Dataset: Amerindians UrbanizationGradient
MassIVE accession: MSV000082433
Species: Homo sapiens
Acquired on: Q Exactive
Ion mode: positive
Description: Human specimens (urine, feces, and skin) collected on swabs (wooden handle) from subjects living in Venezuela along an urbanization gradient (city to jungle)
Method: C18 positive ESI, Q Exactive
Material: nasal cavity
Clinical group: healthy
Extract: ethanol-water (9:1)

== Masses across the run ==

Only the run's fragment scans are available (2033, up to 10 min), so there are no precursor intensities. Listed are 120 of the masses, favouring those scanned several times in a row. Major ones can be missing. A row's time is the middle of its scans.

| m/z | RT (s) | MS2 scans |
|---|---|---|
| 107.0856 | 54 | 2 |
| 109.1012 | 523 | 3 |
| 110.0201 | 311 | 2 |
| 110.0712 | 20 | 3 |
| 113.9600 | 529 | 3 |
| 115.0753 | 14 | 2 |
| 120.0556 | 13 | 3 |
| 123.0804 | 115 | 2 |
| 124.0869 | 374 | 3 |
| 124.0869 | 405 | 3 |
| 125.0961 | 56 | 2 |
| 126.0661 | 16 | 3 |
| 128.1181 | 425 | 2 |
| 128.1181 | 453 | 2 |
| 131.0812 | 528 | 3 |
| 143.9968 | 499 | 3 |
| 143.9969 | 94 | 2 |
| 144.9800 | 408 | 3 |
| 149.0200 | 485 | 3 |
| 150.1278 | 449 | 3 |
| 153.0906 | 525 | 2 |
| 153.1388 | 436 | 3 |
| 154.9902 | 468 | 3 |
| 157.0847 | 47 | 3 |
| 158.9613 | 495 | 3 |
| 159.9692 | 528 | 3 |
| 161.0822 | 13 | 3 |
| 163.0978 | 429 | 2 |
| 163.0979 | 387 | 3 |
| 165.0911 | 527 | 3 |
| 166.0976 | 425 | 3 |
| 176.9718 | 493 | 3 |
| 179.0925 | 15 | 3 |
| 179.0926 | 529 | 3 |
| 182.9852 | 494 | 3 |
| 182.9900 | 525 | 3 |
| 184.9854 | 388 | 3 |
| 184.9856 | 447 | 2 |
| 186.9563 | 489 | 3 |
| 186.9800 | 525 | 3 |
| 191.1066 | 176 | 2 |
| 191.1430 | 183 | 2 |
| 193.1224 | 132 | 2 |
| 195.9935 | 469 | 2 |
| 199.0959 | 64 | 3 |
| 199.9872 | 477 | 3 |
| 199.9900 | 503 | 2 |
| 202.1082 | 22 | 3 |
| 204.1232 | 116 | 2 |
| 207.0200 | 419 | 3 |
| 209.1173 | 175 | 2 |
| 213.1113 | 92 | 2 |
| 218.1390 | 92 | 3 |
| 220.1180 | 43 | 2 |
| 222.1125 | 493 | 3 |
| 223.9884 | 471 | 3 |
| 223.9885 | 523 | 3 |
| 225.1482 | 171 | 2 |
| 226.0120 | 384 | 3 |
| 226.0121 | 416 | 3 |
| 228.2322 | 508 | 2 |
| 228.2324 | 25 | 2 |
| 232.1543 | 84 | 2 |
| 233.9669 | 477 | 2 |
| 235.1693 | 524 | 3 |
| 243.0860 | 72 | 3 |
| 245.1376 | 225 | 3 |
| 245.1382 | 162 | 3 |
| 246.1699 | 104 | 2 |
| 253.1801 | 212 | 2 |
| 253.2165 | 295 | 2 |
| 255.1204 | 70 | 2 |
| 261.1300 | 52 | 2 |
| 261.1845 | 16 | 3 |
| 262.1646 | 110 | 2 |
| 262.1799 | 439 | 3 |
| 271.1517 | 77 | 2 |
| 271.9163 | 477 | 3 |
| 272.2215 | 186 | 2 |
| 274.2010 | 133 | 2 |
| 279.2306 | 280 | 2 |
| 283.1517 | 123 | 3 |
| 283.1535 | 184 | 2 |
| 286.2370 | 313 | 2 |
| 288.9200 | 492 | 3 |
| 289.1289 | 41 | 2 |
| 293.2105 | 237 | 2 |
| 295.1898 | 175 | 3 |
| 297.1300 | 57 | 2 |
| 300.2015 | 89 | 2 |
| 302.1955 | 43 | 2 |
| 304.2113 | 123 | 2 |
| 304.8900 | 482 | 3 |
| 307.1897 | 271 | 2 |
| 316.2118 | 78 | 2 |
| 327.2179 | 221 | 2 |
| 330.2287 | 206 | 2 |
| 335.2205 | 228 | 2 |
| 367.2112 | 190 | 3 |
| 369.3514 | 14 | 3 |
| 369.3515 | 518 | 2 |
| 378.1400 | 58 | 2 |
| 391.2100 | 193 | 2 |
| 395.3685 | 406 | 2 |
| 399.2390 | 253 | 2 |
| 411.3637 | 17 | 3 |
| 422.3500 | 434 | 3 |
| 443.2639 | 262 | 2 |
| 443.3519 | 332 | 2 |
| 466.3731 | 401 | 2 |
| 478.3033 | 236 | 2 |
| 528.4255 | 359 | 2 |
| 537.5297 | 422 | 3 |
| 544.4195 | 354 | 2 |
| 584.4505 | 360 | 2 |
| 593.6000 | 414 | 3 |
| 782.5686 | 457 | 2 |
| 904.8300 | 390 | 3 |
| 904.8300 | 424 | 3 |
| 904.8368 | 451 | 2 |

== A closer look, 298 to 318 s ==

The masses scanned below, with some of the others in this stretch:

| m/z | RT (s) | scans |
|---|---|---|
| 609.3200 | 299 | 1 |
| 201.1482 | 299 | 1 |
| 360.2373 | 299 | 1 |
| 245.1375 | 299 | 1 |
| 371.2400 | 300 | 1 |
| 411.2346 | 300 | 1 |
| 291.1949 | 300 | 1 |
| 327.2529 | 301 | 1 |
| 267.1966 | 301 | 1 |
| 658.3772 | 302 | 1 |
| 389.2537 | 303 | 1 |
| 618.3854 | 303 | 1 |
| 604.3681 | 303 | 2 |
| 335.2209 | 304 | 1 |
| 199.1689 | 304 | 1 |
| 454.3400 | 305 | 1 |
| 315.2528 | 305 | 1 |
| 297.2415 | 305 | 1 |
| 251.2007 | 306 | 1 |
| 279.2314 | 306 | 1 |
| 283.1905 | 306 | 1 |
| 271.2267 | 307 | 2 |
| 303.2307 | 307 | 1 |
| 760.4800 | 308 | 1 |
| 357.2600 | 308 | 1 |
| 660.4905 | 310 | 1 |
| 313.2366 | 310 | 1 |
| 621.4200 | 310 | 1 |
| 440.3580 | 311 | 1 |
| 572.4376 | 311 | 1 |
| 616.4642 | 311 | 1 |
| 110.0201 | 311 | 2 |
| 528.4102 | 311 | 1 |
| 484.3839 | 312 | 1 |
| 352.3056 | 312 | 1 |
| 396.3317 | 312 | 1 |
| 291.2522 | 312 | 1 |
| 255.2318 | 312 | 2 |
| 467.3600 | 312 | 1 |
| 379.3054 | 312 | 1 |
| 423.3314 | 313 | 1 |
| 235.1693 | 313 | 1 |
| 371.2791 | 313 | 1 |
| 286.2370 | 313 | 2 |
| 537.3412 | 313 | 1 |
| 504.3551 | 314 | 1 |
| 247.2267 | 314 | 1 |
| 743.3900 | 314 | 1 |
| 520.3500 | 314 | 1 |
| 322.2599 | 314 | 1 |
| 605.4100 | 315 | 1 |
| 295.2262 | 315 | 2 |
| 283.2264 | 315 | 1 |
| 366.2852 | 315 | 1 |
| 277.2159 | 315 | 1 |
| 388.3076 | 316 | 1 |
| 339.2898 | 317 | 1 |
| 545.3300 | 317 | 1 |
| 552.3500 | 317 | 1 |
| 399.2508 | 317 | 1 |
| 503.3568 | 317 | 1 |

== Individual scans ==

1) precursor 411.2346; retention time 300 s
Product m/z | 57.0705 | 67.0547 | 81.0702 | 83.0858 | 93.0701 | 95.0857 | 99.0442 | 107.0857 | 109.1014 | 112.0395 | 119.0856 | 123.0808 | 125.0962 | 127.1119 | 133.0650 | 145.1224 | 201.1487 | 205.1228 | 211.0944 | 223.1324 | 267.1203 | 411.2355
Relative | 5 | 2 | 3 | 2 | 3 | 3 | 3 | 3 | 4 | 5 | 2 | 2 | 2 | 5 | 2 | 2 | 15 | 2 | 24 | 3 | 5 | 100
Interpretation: Ion formula probably C20H36NaO7+.
Annotated peaks: 411.2355: C20H36NaO7+ precursor; 267.1203: C12H20NaO5+; 223.1324: C13H19O3+; 211.0944: C9H16NaO4+; 205.1228: C13H17O2+; 201.1487: C11H21O3+; 145.1224: C8H17O2+; 133.0650: C9H9O+; 127.1119: C8H15O+; 119.0856: C9H11+; 109.1014: C8H13+; 107.0857: C8H11+; 99.0442: C5H7O2+; 95.0857: C7H11+; 93.0701: C7H9+; 83.0858: C6H11+; 81.0702: C6H9+; 67.0547: C5H7+; 57.0705: C4H9+

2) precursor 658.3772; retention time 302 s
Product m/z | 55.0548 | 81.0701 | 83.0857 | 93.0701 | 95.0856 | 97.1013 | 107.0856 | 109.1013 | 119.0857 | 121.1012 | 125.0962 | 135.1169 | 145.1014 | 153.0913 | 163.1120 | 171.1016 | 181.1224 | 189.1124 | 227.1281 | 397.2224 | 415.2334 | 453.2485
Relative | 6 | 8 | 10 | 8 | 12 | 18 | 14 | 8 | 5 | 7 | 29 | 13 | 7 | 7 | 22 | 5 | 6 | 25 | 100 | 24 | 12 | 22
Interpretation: By mass alone: 163.1120 C11H15O+, 145.1014 C11H13+, 135.1169 C10H15+, 119.0857 C9H11+, 109.1013 C8H13+, 107.0856 C8H11+, 97.1013 C7H13+, 95.0856 C7H11+, 93.0701 C7H9+, 83.0857 C6H11+, 81.0701 C6H9+, 55.0548 C4H7+. Formula candidates: C33H56NO12+ 0.15.

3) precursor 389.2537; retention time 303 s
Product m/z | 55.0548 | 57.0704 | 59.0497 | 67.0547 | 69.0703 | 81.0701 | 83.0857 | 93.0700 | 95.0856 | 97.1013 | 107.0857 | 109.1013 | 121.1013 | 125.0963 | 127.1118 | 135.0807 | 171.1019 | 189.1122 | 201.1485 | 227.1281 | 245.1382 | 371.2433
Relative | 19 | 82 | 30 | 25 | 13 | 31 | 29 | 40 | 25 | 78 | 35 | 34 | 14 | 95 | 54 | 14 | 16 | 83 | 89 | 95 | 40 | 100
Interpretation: Ion formula probably C20H37O7+.
Annotated peaks: 371.2433: C20H35O6+ loss of H2O; 245.1382: C12H21O5+; 227.1281: C12H19O4+; 201.1485: C11H21O3+; 189.1122: C9H17O4+; 171.1019: C9H15O3+; 135.0807: C9H11O+; 127.1118: C8H15O+; 109.1013: C8H13+; 107.0857: C8H11+; 97.1013: C7H13+; 95.0856: C7H11+; 93.0700: C7H9+; 83.0857: C6H11+; 81.0701: C6H9+; 69.0703: C5H9+; 67.0547: C5H7+; 59.0497: C3H7O+; 57.0704: C4H9+; 55.0548: C4H7+

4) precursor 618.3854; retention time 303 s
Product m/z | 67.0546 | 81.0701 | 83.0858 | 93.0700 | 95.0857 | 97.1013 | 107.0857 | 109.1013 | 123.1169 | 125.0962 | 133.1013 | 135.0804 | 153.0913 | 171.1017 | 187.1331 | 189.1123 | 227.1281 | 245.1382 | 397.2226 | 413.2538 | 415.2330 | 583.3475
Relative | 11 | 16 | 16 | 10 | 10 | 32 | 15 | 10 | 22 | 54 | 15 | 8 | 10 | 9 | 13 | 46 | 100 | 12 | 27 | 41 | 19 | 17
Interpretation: Ion formula probably C31H56NO11+.
Annotated peaks: 583.3475: C31H51O10+ loss of H2O + NH3; 415.2330: C21H35O8+; 413.2538: C22H37O7+; 397.2226: C21H33O7+; 245.1382: C12H21O5+; 227.1281: C12H19O4+; 189.1123: C9H17O4+; 187.1331: C10H19O3+; 171.1017: C9H15O3+; 153.0913: C9H13O2+; 135.0804: C9H11O+; 123.1169: C9H15+; 109.1013: C8H13+; 107.0857: C8H11+; 97.1013: C7H13+; 95.0857: C7H11+; 93.0700: C7H9+; 83.0858: C6H11+; 81.0701: C6H9+; 67.0546: C5H7+

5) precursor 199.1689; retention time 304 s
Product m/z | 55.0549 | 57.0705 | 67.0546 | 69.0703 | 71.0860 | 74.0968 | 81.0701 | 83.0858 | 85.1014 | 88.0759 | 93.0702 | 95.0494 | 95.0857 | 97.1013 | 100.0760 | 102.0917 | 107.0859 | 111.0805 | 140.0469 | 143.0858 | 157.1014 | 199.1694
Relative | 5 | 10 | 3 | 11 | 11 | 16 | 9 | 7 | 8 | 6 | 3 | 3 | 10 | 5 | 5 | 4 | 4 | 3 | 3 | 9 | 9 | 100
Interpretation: Likely formula C12H22O2 ([M+H]+, ion C12H23O2+). Confidence 0.75.
Annotated peaks: 199.1694: C12H23O2+ precursor; 111.0805: C7H11O+ loss of C5H12O; 107.0859: C8H11+; 97.1013: C7H13+; 95.0857: C7H11+; 95.0494: C6H7O+; 93.0702: C7H9+; 85.1014: C6H13+; 83.0858: C6H11+; 81.0701: C6H9+; 71.0860: C5H11+; 69.0703: C5H9+; 67.0546: C5H7+; 57.0705: C4H9+; 55.0549: C4H7+

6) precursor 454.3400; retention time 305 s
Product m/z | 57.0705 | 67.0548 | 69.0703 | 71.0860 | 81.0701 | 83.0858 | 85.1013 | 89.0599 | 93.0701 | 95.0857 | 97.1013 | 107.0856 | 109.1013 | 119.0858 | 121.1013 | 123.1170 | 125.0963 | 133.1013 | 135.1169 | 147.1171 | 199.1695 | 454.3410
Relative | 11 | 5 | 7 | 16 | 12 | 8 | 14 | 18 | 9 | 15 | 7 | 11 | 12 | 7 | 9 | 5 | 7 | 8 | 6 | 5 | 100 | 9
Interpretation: Likely formula C22H44O8 ([M+NH4]+, ion C22H48NO8+). A better scan would help confirm this. Confidence 0.76.
Annotated peaks: 454.3410: C22H48NO8+ precursor; 199.1695: C12H23O2+; 147.1171: C11H15+; 135.1169: C10H15+; 123.1170: C9H15+; 119.0858: C9H11+; 109.1013: C8H13+; 107.0856: C8H11+; 97.1013: C7H13+; 95.0857: C7H11+; 93.0701: C7H9+; 89.0599: C4H9O2+; 85.1013: C6H13+; 83.0858: C6H11+; 81.0701: C6H9+; 71.0860: C5H11+; 69.0703: C5H9+; 67.0548: C5H7+; 57.0705: C4H9+
Chance of each structure for C22H44O8 [M+NH4]+: CCCCCCCCCC(=O)OCCOCCOCCOCCOCCOCCO (0.43); other (0.57)

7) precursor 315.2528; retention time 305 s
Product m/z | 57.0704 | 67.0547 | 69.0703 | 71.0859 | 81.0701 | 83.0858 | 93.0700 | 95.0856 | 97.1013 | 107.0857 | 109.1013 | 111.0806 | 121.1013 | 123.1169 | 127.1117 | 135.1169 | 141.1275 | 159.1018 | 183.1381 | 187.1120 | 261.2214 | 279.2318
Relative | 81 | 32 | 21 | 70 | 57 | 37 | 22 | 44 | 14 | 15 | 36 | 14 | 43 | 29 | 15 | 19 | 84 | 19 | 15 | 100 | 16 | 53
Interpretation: Likely formula C18H34O4 ([M+H]+, ion C18H35O4+). Confidence 0.96.
Annotated peaks: 279.2318: C18H31O2+ loss of 2 H2O; 261.2214: C18H29O+ loss of 3 H2O; 183.1381: C11H19O2+; 159.1018: C8H15O3+; 141.1275: C9H17O+; 135.1169: C10H15+; 127.1117: C8H15O+; 123.1169: C9H15+; 111.0806: C7H11O+; 109.1013: C8H13+; 107.0857: C8H11+; 97.1013: C7H13+; 95.0856: C7H11+; 93.0700: C7H9+; 83.0858: C6H11+; 81.0701: C6H9+; 71.0859: C5H11+; 69.0703: C5H9+; 67.0547: C5H7+; 57.0704: C4H9+

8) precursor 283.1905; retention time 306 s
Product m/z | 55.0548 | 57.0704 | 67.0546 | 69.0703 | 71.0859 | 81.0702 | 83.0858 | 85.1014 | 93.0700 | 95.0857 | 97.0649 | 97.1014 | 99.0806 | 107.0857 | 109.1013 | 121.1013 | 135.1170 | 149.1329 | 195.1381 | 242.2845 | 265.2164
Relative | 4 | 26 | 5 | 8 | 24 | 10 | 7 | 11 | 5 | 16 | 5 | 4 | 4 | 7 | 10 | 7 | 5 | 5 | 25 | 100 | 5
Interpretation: Ion formula probably C16H27O4+. Confidence 0.63.
Annotated peaks: 195.1381: C12H19O2+ loss of C4H8O2; 149.1329: C11H17+; 135.1170: C10H15+; 109.1013: C8H13+; 107.0857: C8H11+; 99.0806: C6H11O+; 97.1014: C7H13+; 97.0649: C6H9O+; 95.0857: C7H11+; 93.0700: C7H9+; 85.1014: C6H13+; 83.0858: C6H11+; 81.0702: C6H9+; 71.0859: C5H11+; 69.0703: C5H9+; 67.0546: C5H7+; 57.0704: C4H9+; 55.0548: C4H7+

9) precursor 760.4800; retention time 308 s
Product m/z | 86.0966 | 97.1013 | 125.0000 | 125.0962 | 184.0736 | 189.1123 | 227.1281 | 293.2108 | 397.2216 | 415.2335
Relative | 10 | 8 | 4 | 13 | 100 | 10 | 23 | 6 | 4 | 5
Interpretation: By mass alone: 97.1013 C7H13+, 86.0966 C5H12N+.

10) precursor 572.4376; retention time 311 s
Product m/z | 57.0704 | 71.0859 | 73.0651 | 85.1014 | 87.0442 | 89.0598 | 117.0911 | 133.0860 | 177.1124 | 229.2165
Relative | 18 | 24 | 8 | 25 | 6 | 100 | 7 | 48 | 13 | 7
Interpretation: Tentatively CCCCCCCCCCOCCOCCOCCOCCOCCOCCOCCOCCOCCO or a related isomer (C28H58O10, [M+NH4]+). Confidence 0.54. Likely class: Organooxygen compounds.
Annotated peaks: 229.2165: C14H29O2+; 177.1124: C8H17O4+; 117.0911: C6H13O2+; 89.0598: C4H9O2+; 87.0442: C4H7O2+; 85.1014: C6H13+; 73.0651: C4H9O+; 71.0859: C5H11+; 57.0704: C4H9+

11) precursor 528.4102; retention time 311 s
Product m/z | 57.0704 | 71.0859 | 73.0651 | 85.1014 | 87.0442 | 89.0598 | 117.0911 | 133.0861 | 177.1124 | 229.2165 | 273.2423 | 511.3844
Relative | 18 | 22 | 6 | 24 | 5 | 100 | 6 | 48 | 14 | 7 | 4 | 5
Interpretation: [M+NH4]+ of C26H54O9; probably CCCCCCCCCCOCCOCCOCCOCCOCCOCCOCCOCCO or a near isomer. Confidence 0.71. Likely class: Organooxygen compounds.
Annotated peaks: 511.3844: C26H55O9+ loss of NH3; 273.2423: C16H33O3+; 229.2165: C14H29O2+; 177.1124: C8H17O4+; 117.0911: C6H13O2+; 89.0598: C4H9O2+; 87.0442: C4H7O2+; 85.1014: C6H13+; 73.0651: C4H9O+; 71.0859: C5H11+; 57.0704: C4H9+

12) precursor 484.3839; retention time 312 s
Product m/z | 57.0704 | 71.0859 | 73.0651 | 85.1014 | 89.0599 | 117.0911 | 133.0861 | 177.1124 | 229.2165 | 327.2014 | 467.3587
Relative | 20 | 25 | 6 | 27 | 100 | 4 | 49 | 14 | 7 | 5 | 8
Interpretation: Tentatively CCCCCCCCCCOCCOCCOCCOCCOCCOCCOCCO or a related isomer (C24H50O8, [M+NH4]+). Confidence 0.68.
Annotated peaks: 467.3587: C24H51O8+ loss of NH3; 327.2014: C14H31O8+; 229.2165: C14H29O2+; 177.1124: C8H17O4+; 117.0911: C6H13O2+; 89.0599: C4H9O2+; 85.1014: C6H13+; 73.0651: C4H9O+; 71.0859: C5H11+; 57.0704: C4H9+

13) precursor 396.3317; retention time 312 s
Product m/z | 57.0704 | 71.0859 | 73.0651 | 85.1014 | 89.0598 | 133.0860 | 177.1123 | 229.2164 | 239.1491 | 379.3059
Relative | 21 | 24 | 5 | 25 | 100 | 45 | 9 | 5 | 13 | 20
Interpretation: Tentatively 2-[2-[2-[2-(2-decoxyethoxy)ethoxy]ethoxy]ethoxy]ethanol, CCCCCCCCCCOCCOCCOCCOCCOCCO or a related isomer (C20H42O6, [M+NH4]+). Confidence 0.53. Likely class: Organooxygen compounds.
Annotated peaks: 379.3059: C20H43O6+ loss of NH3; 239.1491: C10H23O6+; 177.1123: C8H17O4+; 89.0598: C4H9O2+; 85.1014: C6H13+; 73.0651: C4H9O+; 71.0859: C5H11+; 57.0704: C4H9+

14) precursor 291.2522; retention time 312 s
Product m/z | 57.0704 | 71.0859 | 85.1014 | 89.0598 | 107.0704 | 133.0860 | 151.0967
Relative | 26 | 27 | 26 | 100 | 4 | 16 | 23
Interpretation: Tentatively 2-[2-(2-decoxyethoxy)ethoxy]ethanol, CCCCCCCCCCOCCOCCOCCO or a related isomer (C16H34O4, [M+H]+). Confidence 0.54. Likely class: Organooxygen compounds.
Annotated peaks: 151.0967: C6H15O4+; 107.0704: C4H11O3+; 85.1014: C6H13+; 71.0859: C5H11+; 57.0704: C4H9+

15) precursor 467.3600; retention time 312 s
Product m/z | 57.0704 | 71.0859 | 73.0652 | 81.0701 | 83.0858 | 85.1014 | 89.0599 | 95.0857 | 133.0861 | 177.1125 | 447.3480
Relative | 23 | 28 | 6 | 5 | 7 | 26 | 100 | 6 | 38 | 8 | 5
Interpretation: Tentatively CCCCCCCCCCOCCOCCOCCOCCOCCOCCOCCO or a related isomer (C24H50O8, [M+H]+). Confidence 0.54. Likely class: Organooxygen compounds.
Annotated peaks: 177.1125: C8H17O4+; 95.0857: C7H11+; 89.0599: C4H9O2+; 85.1014: C6H13+; 83.0858: C6H11+; 81.0701: C6H9+; 73.0652: C4H9O+; 71.0859: C5H11+; 57.0704: C4H9+

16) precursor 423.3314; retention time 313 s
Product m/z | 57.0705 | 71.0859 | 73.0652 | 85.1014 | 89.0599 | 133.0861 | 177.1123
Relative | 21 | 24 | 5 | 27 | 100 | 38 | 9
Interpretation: Tentatively CCCCCCCCCCOCCOCCOCCOCCOCCOCCO or a related isomer (C22H46O7, [M+H]+). Confidence 0.60. Likely class: Organooxygen compounds.
Annotated peaks: 177.1123: C8H17O4+; 89.0599: C4H9O2+; 85.1014: C6H13+; 73.0652: C4H9O+; 71.0859: C5H11+; 57.0705: C4H9+

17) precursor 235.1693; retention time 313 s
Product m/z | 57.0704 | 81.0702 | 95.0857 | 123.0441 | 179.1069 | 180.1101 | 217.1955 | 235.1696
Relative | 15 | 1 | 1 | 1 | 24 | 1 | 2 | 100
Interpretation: Tentatively 3,5-Ditert-butyl-4-hydroxybenzaldehyde, CC(C)(C)c1cc(C=O)cc(C(C)(C)C)c1O or a related isomer (C15H22O2, [M+H]+). Confidence 0.57.
Annotated peaks: 235.1696: C15H23O2+ precursor; 179.1069: C11H15O2+ loss of C4H8; 123.0441: C7H7O2+; 95.0857: C7H11+; 81.0702: C6H9+; 57.0704: C4H9+
Chance of each structure for C15H22O2 [M+H]+: 3,5-Ditert-butyl-4-hydroxybenzaldehyde, CC(C)(C)c1cc(C=O)cc(C(C)(C)C)c1O (0.43); 3,5-Di-tert-butylsalicylaldehyde, CC(C)(C)c1cc(C=O)c(O)c(C(C)(C)C)c1 (0.06); other (0.51)

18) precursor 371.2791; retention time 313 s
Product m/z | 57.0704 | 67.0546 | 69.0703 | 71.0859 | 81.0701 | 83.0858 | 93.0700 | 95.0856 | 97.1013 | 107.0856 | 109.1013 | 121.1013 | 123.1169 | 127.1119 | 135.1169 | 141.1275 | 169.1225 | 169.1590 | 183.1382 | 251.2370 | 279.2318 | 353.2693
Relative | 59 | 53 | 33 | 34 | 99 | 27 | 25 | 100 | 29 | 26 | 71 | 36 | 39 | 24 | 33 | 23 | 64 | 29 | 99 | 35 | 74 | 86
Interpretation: Tentatively the lipid MG 18:2;O (C21H38O5, [M+H]+). Confidence 0.55.
Annotated peaks: 353.2693: C21H37O4+ loss of H2O; 279.2318: C18H31O2+ loss of C3H8O3; 251.2370: C17H31O+; 183.1382: C11H19O2+; 169.1590: C11H21O+; 169.1225: C10H17O2+; 141.1275: C9H17O+; 135.1169: C10H15+; 127.1119: C8H15O+; 123.1169: C9H15+; 109.1013: C8H13+; 107.0856: C8H11+; 97.1013: C7H13+; 95.0856: C7H11+; 93.0700: C7H9+; 83.0858: C6H11+; 81.0701: C6H9+; 71.0859: C5H11+; 69.0703: C5H9+; 67.0546: C5H7+; 57.0704: C4H9+

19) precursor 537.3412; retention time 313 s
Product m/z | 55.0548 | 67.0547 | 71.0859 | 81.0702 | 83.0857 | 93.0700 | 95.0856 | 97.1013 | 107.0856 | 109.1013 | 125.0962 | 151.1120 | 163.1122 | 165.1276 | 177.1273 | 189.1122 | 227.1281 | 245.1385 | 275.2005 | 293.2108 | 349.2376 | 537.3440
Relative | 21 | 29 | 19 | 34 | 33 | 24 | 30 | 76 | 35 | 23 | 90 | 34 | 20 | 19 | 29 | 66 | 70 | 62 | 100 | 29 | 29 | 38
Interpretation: Formula candidates: C30H49O8+ 0.88. Top candidate: [M+H]+ of C30H48O8. Under C30H49O8+: assigned product ions: 349.2376 C21H33O4+, 293.2108 C18H29O3+, 275.2005 C18H27O2+, 245.1385 C12H21O5+, 227.1281 C12H19O4+, 189.1122 C9H17O4+, 177.1273 C12H17O+, 165.1276 C11H17O+, 163.1122 C11H15O+, 151.1120 C10H15O+, 109.1013 C8H13+, 107.0856 C8H11+, 97.1013 C7H13+, 95.0856 C7H11+, 93.0700 C7H9+, 83.0857 C6H11+, 81.0702 C6H9+, 71.0859 C5H11+, 67.0547 C5H7+, 55.0548 C4H7+.

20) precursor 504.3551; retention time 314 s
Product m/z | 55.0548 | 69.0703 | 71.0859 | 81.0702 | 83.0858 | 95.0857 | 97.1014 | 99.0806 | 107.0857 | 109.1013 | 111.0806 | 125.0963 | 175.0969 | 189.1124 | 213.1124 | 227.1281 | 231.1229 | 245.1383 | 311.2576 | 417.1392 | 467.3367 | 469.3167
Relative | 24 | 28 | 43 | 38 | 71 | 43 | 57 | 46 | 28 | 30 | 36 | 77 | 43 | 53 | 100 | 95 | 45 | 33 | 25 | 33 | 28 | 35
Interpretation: Ion formula probably C26H50NO8+.
Annotated peaks: 469.3167: C26H45O7+ loss of H2O + NH3; 311.2576: C19H35O3+; 245.1383: C12H21O5+; 231.1229: C11H19O5+; 227.1281: C12H19O4+; 213.1124: C11H17O4+; 189.1124: C9H17O4+; 175.0969: C8H15O4+; 111.0806: C7H11O+; 109.1013: C8H13+; 107.0857: C8H11+; 99.0806: C6H11O+; 97.1014: C7H13+; 95.0857: C7H11+; 83.0858: C6H11+; 81.0702: C6H9+; 71.0859: C5H11+; 69.0703: C5H9+; 55.0548: C4H7+

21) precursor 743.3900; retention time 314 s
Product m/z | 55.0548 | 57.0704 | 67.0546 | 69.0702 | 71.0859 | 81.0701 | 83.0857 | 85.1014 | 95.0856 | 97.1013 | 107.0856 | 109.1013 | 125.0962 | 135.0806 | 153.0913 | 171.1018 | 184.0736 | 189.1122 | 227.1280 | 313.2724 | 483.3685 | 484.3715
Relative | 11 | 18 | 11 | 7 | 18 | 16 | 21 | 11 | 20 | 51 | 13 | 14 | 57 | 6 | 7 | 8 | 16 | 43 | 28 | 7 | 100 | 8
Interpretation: By mass alone: 171.1018 C9H15O3+, 135.0806 C9H11O+, 109.1013 C8H13+, 107.0856 C8H11+, 97.1013 C7H13+, 95.0856 C7H11+, 85.1014 C6H13+, 83.0857 C6H11+, 81.0701 C6H9+, 71.0859 C5H11+, 69.0702 C5H9+, 67.0546 C5H7+, 57.0704 C4H9+, 55.0548 C4H7+. Formula candidates: C43H55N2O9+ 0.12.

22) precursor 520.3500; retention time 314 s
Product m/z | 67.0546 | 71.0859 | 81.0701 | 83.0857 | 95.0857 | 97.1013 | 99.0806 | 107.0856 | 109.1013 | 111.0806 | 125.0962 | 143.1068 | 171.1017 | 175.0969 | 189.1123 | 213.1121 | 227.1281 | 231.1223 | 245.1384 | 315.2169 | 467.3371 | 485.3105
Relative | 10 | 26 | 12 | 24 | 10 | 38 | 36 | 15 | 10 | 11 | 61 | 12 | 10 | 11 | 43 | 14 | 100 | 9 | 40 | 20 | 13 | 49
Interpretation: Likely formula C26H46O9 ([M+NH4]+, ion C26H50NO9+). Confidence 0.77.
Annotated peaks: 485.3105: C26H45O8+ loss of H2O + NH3; 315.2169: C17H31O5+; 245.1384: C12H21O5+; 231.1223: C11H19O5+; 227.1281: C12H19O4+; 213.1121: C11H17O4+; 189.1123: C9H17O4+; 175.0969: C8H15O4+; 171.1017: C9H15O3+; 143.1068: C8H15O2+; 111.0806: C7H11O+; 109.1013: C8H13+; 107.0856: C8H11+; 99.0806: C6H11O+; 97.1013: C7H13+; 95.0857: C7H11+; 83.0857: C6H11+; 81.0701: C6H9+; 71.0859: C5H11+; 67.0546: C5H7+

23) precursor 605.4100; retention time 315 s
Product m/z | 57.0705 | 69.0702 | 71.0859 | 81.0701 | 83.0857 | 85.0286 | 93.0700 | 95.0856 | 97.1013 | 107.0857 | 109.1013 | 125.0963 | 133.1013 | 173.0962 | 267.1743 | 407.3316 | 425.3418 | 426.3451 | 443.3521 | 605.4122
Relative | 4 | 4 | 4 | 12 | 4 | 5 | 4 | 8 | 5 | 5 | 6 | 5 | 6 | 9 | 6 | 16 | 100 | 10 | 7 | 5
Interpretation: By mass alone: 109.1013 C8H13+, 95.0856 C7H11+, 85.0286 C4H5O2+, 81.0701 C6H9+.

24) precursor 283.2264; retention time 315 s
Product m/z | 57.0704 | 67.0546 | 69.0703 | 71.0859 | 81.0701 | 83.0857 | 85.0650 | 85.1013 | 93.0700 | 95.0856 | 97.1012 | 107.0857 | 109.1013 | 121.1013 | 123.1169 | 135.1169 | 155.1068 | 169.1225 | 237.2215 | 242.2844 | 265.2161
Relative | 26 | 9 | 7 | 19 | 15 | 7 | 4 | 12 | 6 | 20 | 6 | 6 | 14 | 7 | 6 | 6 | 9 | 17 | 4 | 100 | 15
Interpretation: The ion is C17H31O3+. A better scan would help confirm this. Confidence 0.96.
Annotated peaks: 265.2161: C17H29O2+ loss of H2O; 237.2215: C16H29O+ loss of CH2O2; 169.1225: C10H17O2+; 155.1068: C9H15O2+; 135.1169: C10H15+; 123.1169: C9H15+; 109.1013: C8H13+; 107.0857: C8H11+; 97.1012: C7H13+; 95.0856: C7H11+; 93.0700: C7H9+; 85.1013: C6H13+; 85.0650: C5H9O+; 83.0857: C6H11+; 81.0701: C6H9+; 71.0859: C5H11+; 69.0703: C5H9+; 67.0546: C5H7+; 57.0704: C4H9+

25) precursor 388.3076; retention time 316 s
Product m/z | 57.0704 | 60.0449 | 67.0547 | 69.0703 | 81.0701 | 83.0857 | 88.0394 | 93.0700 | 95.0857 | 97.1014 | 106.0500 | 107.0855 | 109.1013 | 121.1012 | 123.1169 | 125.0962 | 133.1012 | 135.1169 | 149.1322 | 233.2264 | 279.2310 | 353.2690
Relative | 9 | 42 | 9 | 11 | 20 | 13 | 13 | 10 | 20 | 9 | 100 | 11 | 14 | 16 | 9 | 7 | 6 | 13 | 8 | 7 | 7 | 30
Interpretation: Ion formula probably C21H42NO5+. Confidence 0.65.
Annotated peaks: 353.2690: C21H37O4+ loss of H2O + NH3; 279.2310: C18H31O2+; 149.1322: C11H17+; 135.1169: C10H15+; 123.1169: C9H15+; 109.1013: C8H13+; 107.0855: C8H11+; 106.0500: C3H8NO3+; 97.1014: C7H13+; 95.0857: C7H11+; 93.0700: C7H9+; 88.0394: C3H6NO2+; 83.0857: C6H11+; 81.0701: C6H9+; 69.0703: C5H9+; 67.0547: C5H7+; 60.0449: C2H6NO+; 57.0704: C4H9+

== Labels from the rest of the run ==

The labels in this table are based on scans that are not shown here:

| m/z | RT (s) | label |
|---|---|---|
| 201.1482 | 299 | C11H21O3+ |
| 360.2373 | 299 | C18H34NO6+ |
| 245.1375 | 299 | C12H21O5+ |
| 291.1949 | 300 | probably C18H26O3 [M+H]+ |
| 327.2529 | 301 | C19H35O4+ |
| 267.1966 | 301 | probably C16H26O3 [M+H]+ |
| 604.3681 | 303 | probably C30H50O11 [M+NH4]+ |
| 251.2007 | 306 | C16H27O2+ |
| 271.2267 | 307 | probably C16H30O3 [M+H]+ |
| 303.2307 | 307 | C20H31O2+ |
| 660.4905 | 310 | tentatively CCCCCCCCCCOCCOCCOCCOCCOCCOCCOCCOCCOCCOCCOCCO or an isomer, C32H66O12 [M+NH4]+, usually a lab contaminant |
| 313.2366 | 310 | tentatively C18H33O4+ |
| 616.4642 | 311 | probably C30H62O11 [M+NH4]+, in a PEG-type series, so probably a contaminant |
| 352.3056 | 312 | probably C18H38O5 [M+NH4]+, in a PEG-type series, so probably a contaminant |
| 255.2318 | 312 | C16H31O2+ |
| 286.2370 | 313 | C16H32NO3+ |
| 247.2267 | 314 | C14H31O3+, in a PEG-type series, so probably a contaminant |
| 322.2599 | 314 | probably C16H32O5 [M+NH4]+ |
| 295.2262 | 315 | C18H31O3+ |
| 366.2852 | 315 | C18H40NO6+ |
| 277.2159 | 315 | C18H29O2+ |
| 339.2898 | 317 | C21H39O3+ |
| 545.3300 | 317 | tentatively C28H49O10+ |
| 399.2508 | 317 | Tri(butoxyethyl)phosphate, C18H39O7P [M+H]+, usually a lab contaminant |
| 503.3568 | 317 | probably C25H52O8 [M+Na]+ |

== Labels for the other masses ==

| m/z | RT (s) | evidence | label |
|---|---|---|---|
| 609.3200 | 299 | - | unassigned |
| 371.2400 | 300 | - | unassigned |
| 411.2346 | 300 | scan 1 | tentatively C20H36NaO7+ |
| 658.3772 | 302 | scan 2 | unassigned |
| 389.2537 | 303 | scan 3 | tentatively C20H37O7+ |
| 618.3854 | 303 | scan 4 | tentatively C31H56NO11+ |
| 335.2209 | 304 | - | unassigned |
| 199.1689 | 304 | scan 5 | probably C12H22O2 [M+H]+ |
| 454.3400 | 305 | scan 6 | probably C22H44O8 [M+NH4]+ |
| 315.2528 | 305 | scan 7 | probably C18H34O4 [M+H]+ |
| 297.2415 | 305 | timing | probably [M+H-H2O]+ of the molecule that gives 315.2528 (C18H34O4) |
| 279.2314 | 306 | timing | probably [M+H-2H2O]+ of the molecule that gives 315.2528 (C18H34O4) |
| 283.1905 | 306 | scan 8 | tentatively C16H27O4+ |
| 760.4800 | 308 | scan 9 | unassigned |
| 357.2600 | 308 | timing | probably [M+Na]+ of the molecule that gives 352.3056 (C18H38O5), in a PEG-type series, so probably a contaminant |
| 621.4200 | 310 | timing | probably [M+Na]+ of the molecule that gives 616.4642 (C30H62O11), in a PEG-type series, so probably a contaminant |
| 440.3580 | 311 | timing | probably [M+NH4]+ of the molecule that gives 423.3314 (tentatively CCCCCCCCCCOCCOCCOCCOCCOCCOCCO or an isomer), usually a lab contaminant |
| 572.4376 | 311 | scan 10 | tentatively CCCCCCCCCCOCCOCCOCCOCCOCCOCCOCCOCCOCCO or an isomer, C28H58O10 [M+NH4]+, usually a lab contaminant |
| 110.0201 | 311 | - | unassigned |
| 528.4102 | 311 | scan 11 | likely CCCCCCCCCCOCCOCCOCCOCCOCCOCCOCCOCCO or an isomer, C26H54O9 [M+NH4]+, usually a lab contaminant |
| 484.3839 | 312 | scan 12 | tentatively CCCCCCCCCCOCCOCCOCCOCCOCCOCCOCCO or an isomer, C24H50O8 [M+NH4]+, usually a lab contaminant |
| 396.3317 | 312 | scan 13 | tentatively 2-[2-[2-[2-(2-decoxyethoxy)ethoxy]ethoxy]ethoxy]ethanol or an isomer, C20H42O6 [M+NH4]+, usually a lab contaminant |
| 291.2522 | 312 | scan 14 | tentatively 2-[2-(2-decoxyethoxy)ethoxy]ethanol or an isomer, C16H34O4 [M+H]+, usually a lab contaminant |
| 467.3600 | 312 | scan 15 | tentatively CCCCCCCCCCOCCOCCOCCOCCOCCOCCOCCO or an isomer, C24H50O8 [M+H]+, usually a lab contaminant |
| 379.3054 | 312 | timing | probably [M+H]+ of the molecule that gives 396.3317 (C20H42O6), usually a lab contaminant |
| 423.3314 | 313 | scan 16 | tentatively CCCCCCCCCCOCCOCCOCCOCCOCCOCCO or an isomer, C22H46O7 [M+H]+, usually a lab contaminant |
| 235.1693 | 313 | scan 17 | tentatively 3,5-Ditert-butyl-4-hydroxybenzaldehyde or an isomer, C15H22O2 [M+H]+, usually a lab contaminant |
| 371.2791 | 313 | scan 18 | tentatively MG 18:2;O, C21H38O5 [M+H]+ |
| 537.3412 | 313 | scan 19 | unassigned |
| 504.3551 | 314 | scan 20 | tentatively C26H50NO8+ |
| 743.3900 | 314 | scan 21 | unassigned |
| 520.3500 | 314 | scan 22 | probably C26H46O9 [M+NH4]+ |
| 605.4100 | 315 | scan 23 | unassigned |
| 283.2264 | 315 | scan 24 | probably C17H31O3+ |
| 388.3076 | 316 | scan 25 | tentatively C21H42NO5+ |
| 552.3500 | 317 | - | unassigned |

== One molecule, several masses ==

- At 305 s, 3 masses probably come from one molecule, C18H34O4: 315.2528 [M+H]+, 297.2415 [M+H-H2O]+ and 279.2314 [M+H-2H2O]+.
- At 311 s, 2 masses probably come from one molecule, C30H62O11, in a PEG-type series, so probably a contaminant: 616.4642 [M+NH4]+ and 621.4200 [M+Na]+.
- At 312 s, 2 masses probably come from one molecule, C18H38O5, in a PEG-type series, so probably a contaminant: 352.3056 [M+NH4]+ and 357.2600 [M+Na]+.
- At 312 s, 2 masses probably come from one molecule, tentatively 2-[2-[2-[2-(2-decoxyethoxy)ethoxy]ethoxy]ethoxy]ethanol or an isomer (C20H42O6), usually a lab contaminant: 396.3317 [M+NH4]+ and 379.3054 [M+H]+.
- At 313 s, 2 masses probably come from one molecule, tentatively CCCCCCCCCCOCCOCCOCCOCCOCCOCCO or an isomer (C22H46O7), usually a lab contaminant: 423.3314 [M+H]+ and 440.3580 [M+NH4]+.